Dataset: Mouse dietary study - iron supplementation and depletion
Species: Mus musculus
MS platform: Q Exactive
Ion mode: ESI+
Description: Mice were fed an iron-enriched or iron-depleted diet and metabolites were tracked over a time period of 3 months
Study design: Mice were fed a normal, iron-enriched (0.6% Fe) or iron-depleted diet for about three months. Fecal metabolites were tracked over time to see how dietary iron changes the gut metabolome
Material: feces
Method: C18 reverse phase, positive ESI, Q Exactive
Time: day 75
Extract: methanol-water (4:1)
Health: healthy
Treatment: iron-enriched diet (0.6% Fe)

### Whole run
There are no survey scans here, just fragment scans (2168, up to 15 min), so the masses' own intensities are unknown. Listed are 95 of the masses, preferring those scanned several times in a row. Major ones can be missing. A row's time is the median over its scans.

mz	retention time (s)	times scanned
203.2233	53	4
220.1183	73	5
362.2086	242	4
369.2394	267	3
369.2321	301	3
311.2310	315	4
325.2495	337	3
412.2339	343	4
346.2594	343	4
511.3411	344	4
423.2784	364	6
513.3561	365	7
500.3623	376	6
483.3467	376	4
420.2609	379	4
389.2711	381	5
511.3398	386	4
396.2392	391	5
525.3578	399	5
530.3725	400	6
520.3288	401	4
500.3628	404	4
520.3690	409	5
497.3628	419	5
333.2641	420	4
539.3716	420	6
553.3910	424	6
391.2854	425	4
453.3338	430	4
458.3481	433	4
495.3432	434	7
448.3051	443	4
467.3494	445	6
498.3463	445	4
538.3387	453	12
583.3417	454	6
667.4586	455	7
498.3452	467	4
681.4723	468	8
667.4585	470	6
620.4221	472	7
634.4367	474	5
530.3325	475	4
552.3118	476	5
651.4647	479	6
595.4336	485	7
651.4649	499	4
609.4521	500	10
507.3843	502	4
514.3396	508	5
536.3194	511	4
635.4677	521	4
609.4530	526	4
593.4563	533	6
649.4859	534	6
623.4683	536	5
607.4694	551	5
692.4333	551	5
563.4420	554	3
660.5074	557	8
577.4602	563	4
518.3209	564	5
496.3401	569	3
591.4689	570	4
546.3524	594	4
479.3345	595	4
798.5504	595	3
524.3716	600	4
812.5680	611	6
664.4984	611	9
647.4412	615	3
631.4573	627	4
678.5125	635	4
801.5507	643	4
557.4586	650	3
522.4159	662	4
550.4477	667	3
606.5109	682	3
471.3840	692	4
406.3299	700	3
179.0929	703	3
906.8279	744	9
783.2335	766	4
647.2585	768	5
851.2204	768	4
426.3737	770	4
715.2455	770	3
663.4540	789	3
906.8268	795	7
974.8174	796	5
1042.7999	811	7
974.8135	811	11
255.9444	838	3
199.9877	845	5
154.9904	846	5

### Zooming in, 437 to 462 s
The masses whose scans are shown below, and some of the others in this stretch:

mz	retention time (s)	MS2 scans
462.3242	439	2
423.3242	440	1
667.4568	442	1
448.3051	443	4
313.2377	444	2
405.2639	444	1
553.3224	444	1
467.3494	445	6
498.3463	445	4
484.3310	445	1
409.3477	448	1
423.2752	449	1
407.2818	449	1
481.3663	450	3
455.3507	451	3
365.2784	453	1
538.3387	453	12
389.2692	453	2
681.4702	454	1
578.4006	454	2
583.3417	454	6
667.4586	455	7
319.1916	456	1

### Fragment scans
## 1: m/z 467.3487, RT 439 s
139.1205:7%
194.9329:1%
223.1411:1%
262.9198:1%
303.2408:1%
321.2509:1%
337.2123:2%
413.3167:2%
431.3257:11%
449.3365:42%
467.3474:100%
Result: Ion formula C26H47N2O5+; adduct and structure open. Another ion of the same compound would help confirm this.

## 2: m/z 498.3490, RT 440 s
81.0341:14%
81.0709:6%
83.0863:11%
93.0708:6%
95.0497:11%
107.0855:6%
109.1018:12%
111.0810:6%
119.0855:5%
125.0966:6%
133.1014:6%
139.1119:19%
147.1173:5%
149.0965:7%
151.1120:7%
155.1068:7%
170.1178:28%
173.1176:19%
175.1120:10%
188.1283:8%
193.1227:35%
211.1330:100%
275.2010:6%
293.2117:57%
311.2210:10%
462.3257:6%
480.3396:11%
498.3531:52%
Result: Mass differences fit H2O to 480.3396. Low-mass fragments fit 147.1173 C11H15+, 133.1014 C10H13+, 125.0966 C8H13O+, 119.0855 C9H11+, 111.0810 C7H11O+, 109.1018 C8H13+, 107.0855 C8H11+, 95.0497 C6H7O+, 93.0708 C7H9+, 83.0863 C6H11+, 81.0709 C6H9+, 81.0341 C5H5O+. Formula: undetermined. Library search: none.

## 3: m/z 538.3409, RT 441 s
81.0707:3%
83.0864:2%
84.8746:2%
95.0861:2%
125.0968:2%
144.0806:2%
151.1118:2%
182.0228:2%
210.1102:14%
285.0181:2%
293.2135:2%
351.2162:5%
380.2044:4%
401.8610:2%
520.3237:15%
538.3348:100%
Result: Low-mass fragments fit 144.0806 C10H10N+, 125.0968 C8H13O+, 95.0861 C7H11+, 83.0864 C6H11+, 81.0707 C6H9+. Formula: undetermined. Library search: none.

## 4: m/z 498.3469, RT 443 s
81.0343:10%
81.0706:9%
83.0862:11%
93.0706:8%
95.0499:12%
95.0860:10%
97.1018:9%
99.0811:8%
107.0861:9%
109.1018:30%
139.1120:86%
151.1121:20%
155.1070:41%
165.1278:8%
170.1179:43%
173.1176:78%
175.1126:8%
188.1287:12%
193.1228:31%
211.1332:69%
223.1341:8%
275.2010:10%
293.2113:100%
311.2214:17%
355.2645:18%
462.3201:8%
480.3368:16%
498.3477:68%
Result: Mass differences fit H2O to 480.3368. Low-mass fragments fit 109.1018 C8H13+, 107.0861 C8H11+, 99.0811 C6H11O+, 97.1018 C7H13+, 95.0860 C7H11+, 95.0499 C6H7O+, 93.0706 C7H9+, 83.0862 C6H11+, 81.0706 C6H9+, 81.0343 C5H5O+. Formula: undetermined. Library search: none.

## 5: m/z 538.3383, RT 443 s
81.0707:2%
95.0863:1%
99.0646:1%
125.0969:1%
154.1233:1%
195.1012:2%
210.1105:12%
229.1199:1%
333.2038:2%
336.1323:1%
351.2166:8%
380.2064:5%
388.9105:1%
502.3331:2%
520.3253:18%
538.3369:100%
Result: Low-mass fragments fit 154.1233 C9H16NO+, 125.0969 C8H13O+, 95.0863 C7H11+, 81.0707 C6H9+. Formula: undetermined. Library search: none.

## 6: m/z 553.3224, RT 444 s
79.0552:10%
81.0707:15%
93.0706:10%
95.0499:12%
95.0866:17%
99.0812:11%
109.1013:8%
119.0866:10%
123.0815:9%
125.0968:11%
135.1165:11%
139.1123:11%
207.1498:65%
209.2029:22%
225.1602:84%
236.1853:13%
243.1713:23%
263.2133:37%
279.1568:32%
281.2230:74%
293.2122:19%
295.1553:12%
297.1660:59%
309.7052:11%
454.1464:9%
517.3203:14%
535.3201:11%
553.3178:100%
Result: Low-mass fragments fit 139.1123 C9H15O+, 125.0968 C8H13O+, 123.0815 C8H11O+, 119.0866 C9H11+, 109.1013 C8H13+, 99.0812 C6H11O+, 95.0866 C7H11+, 95.0499 C6H7O+, 93.0706 C7H9+, 81.0707 C6H9+, 79.0552 C6H7+. Formula: undetermined. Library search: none.

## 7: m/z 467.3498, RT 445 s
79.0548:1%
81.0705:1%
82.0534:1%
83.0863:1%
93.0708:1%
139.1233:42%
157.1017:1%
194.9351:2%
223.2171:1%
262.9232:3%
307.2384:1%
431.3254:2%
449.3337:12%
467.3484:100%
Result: Low-mass fragments fit 139.1233 C8H15N2+. Ranked ion formulas (unconfirmed): C26H47N2O5+, score 0.12. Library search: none.

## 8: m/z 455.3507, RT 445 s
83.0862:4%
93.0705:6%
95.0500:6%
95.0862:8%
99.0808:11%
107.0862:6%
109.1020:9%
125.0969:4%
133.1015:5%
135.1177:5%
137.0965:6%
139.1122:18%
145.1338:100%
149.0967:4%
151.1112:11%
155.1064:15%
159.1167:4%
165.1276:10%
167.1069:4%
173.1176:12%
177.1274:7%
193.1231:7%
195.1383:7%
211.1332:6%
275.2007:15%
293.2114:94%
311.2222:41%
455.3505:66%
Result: Low-mass fragments fit 139.1122 C9H15O+, 109.1020 C8H13+, 107.0862 C8H11+, 99.0808 C6H11O+, 95.0862 C7H11+, 95.0500 C6H7O+, 93.0705 C7H9+. Formula: undetermined. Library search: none.

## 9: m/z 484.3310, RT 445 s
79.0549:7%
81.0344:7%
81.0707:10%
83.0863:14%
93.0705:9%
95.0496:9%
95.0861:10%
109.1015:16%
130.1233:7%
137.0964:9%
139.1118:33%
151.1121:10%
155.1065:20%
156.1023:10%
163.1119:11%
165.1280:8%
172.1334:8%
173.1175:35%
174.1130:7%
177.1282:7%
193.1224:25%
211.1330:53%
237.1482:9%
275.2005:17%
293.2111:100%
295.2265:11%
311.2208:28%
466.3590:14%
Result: Low-mass fragments fit 130.1233 C7H16NO+, 109.1015 C8H13+, 95.0861 C7H11+, 95.0496 C6H7O+, 93.0705 C7H9+, 83.0863 C6H11+, 81.0707 C6H9+, 81.0344 C5H5O+, 79.0549 C6H7+. Formula: undetermined. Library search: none.

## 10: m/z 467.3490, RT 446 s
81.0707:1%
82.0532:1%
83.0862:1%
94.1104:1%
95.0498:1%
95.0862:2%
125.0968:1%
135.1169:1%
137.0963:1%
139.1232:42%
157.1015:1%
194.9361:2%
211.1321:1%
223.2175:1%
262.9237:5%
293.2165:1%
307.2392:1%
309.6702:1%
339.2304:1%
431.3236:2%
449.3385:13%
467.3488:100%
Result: Level 4: C26H46N2O5 | [M+H]+.
Assigned peaks: 95.0862: C7H11+; 139.1232: C8H15N2+; 449.3385: C26H45N2O4+; 467.3488: precursor

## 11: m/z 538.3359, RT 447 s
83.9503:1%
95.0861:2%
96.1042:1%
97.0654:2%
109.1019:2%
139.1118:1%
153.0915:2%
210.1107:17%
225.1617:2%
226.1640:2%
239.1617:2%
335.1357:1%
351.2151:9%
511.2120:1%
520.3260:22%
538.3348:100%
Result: Best formula C27H49NO8 as [M+Na]+; not identified further.
Assigned peaks: 95.0861: C7H11+; 97.0654: C6H9O+; 109.1019: C8H13+; 139.1118: C9H15O+; 153.0915: C9H13O2+; 210.1107: C9H17NNaO3+; 239.1617: C12H24NaO3+; 351.2151: C18H32NaO5+; 520.3260: C27H47NNaO7+; 538.3348: precursor

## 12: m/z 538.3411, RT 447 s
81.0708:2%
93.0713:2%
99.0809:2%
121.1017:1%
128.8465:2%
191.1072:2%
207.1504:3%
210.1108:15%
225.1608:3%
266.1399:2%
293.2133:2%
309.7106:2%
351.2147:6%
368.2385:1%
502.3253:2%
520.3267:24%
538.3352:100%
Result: Low-mass fragments fit 121.1017 C9H13+, 99.0809 C6H11O+, 81.0708 C6H9+. Formula: undetermined. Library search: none.

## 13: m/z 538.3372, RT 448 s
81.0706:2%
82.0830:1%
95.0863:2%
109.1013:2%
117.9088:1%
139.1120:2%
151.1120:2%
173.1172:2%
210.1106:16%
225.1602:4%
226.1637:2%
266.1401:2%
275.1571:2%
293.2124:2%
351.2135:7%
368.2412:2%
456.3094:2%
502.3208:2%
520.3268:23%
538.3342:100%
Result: Mass differences fit H2O to 520.3268. Low-mass fragments fit 109.1013 C8H13+, 95.0863 C7H11+, 81.0706 C6H9+. Formula: undetermined. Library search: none.

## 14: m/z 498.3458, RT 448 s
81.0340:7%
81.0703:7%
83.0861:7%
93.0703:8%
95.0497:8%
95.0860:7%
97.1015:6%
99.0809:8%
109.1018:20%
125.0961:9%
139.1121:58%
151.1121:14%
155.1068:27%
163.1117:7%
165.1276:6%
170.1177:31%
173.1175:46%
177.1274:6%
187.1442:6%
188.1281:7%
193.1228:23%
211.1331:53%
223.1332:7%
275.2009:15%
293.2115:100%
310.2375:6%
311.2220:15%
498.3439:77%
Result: Ion formula C27H48NO7+; adduct and structure open. (p = 0.91).
Assigned peaks: 81.0340: C5H5O+; 81.0703: C6H9+; 83.0861: C6H11+; 93.0703: C7H9+; 95.0497: C6H7O+; 95.0860: C7H11+; 97.1015: C7H13+; 99.0809: C6H11O+; 109.1018: C8H13+; 125.0961: C8H13O+; 139.1121: C9H15O+; 151.1121: C10H15O+; 155.1068: C9H15O2+; 163.1117: C11H15O+; 165.1276: C11H17O+; 170.1177: C9H16NO2+; 173.1175: C9H17O3+; 177.1274: C12H17O+; 188.1281: C9H18NO3+; 193.1228: C12H17O2+; 211.1331: C12H19O3+; 223.1332: C13H19O3+; 275.2009: C18H27O2+; 293.2115: C18H29O3+; 310.2375: C18H32NO3+; 311.2220: C18H31O4+; 498.3439: precursor

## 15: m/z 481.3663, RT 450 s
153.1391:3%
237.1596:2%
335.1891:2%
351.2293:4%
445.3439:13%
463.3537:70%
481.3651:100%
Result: Tentative composition C27H49N2O5+. (p = 0.59).
Assigned peaks: 153.1391: C9H17N2+; 351.2293: C19H31N2O4+; 445.3439: C27H45N2O3+; 463.3537: C27H47N2O4+; 481.3651: precursor

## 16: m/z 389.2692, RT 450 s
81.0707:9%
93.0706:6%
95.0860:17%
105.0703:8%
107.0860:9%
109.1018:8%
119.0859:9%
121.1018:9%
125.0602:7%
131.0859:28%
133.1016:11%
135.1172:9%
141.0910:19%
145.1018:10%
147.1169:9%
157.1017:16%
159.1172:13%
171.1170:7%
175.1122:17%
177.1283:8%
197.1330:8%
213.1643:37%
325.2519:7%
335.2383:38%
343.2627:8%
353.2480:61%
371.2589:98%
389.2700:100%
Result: Ion formula C24H37O4+; adduct and structure open. (p = 1.00). Likely class: Steroids and steroid derivatives.
Assigned peaks: 81.0707: C6H9+; 93.0706: C7H9+; 95.0860: C7H11+; 105.0703: C8H9+; 107.0860: C8H11+; 109.1018: C8H13+; 119.0859: C9H11+; 121.1018: C9H13+; 125.0602: C7H9O2+; 131.0859: C10H11+; 133.1016: C10H13+; 135.1172: C10H15+; 141.0910: C8H13O2+; 145.1018: C11H13+; 147.1169: C11H15+; 157.1017: C12H13+; 159.1172: C12H15+; 171.1170: C13H15+; 175.1122: C12H15O+; 177.1283: C12H17O+; 197.1330: C15H17+; 213.1643: C16H21+; 335.2383: C24H31O+; 353.2480: C24H33O2+; 371.2589: C24H35O3+; 389.2700: precursor

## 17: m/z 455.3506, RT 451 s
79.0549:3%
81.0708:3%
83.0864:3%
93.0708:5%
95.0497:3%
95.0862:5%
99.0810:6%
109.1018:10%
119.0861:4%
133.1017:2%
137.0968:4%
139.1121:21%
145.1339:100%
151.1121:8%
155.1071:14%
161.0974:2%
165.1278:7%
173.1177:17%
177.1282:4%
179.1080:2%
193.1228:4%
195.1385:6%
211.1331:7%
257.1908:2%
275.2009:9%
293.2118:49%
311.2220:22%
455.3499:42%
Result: Low-mass fragments fit 109.1018 C8H13+, 99.0810 C6H11O+, 95.0862 C7H11+. Formula: undetermined. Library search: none.

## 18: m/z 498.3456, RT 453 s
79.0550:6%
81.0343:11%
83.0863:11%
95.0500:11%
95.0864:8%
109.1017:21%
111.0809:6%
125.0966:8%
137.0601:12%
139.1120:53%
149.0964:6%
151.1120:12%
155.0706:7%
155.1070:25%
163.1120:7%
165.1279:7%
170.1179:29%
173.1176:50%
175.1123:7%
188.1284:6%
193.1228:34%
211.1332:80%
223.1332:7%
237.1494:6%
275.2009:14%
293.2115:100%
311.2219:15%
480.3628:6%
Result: Ion formula C27H48NO7+; adduct and structure open. (p = 0.91).
Assigned peaks: 79.0550: C6H7+; 81.0343: C5H5O+; 83.0863: C6H11+; 95.0500: C6H7O+; 95.0864: C7H11+; 109.1017: C8H13+; 111.0809: C7H11O+; 125.0966: C8H13O+; 137.0601: C8H9O2+; 139.1120: C9H15O+; 149.0964: C10H13O+; 151.1120: C10H15O+; 155.0706: C8H11O3+; 155.1070: C9H15O2+; 163.1120: C11H15O+; 165.1279: C11H17O+; 170.1179: C9H16NO2+; 173.1176: C9H17O3+; 175.1123: C12H15O+; 188.1284: C9H18NO3+; 193.1228: C12H17O2+; 211.1332: C12H19O3+; 223.1332: C13H19O3+; 237.1494: C14H21O3+; 275.2009: C18H27O2+; 293.2115: C18H29O3+; 311.2219: C18H31O4+

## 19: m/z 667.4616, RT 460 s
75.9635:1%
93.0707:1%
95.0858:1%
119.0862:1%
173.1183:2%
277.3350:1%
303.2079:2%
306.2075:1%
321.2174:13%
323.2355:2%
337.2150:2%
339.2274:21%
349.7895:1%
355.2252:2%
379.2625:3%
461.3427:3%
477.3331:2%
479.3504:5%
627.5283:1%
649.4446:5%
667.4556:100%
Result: Low-mass fragments fit 173.1183 C9H17O3+, 119.0862 C9H11+, 93.0707 C7H9+. Formula: undetermined. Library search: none.

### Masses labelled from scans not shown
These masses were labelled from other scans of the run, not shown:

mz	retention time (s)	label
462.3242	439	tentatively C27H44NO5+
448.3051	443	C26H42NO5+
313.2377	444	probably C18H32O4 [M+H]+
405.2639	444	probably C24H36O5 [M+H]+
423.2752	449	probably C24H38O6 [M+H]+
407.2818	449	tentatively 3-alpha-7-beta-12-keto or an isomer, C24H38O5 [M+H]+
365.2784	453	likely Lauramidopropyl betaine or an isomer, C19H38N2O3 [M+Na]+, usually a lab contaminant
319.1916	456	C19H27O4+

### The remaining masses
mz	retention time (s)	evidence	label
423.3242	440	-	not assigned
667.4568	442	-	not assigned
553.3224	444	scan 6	not assigned
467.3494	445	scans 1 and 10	probably C26H46N2O5 [M+H]+
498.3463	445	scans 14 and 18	C27H48NO7+
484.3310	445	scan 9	not assigned
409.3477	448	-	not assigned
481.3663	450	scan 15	tentatively C27H49N2O5+
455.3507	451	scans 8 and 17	not assigned
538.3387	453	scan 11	probably C27H49NO8 [M+Na]+
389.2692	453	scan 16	C24H37O4+
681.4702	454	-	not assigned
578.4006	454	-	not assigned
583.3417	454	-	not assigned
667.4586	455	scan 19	not assigned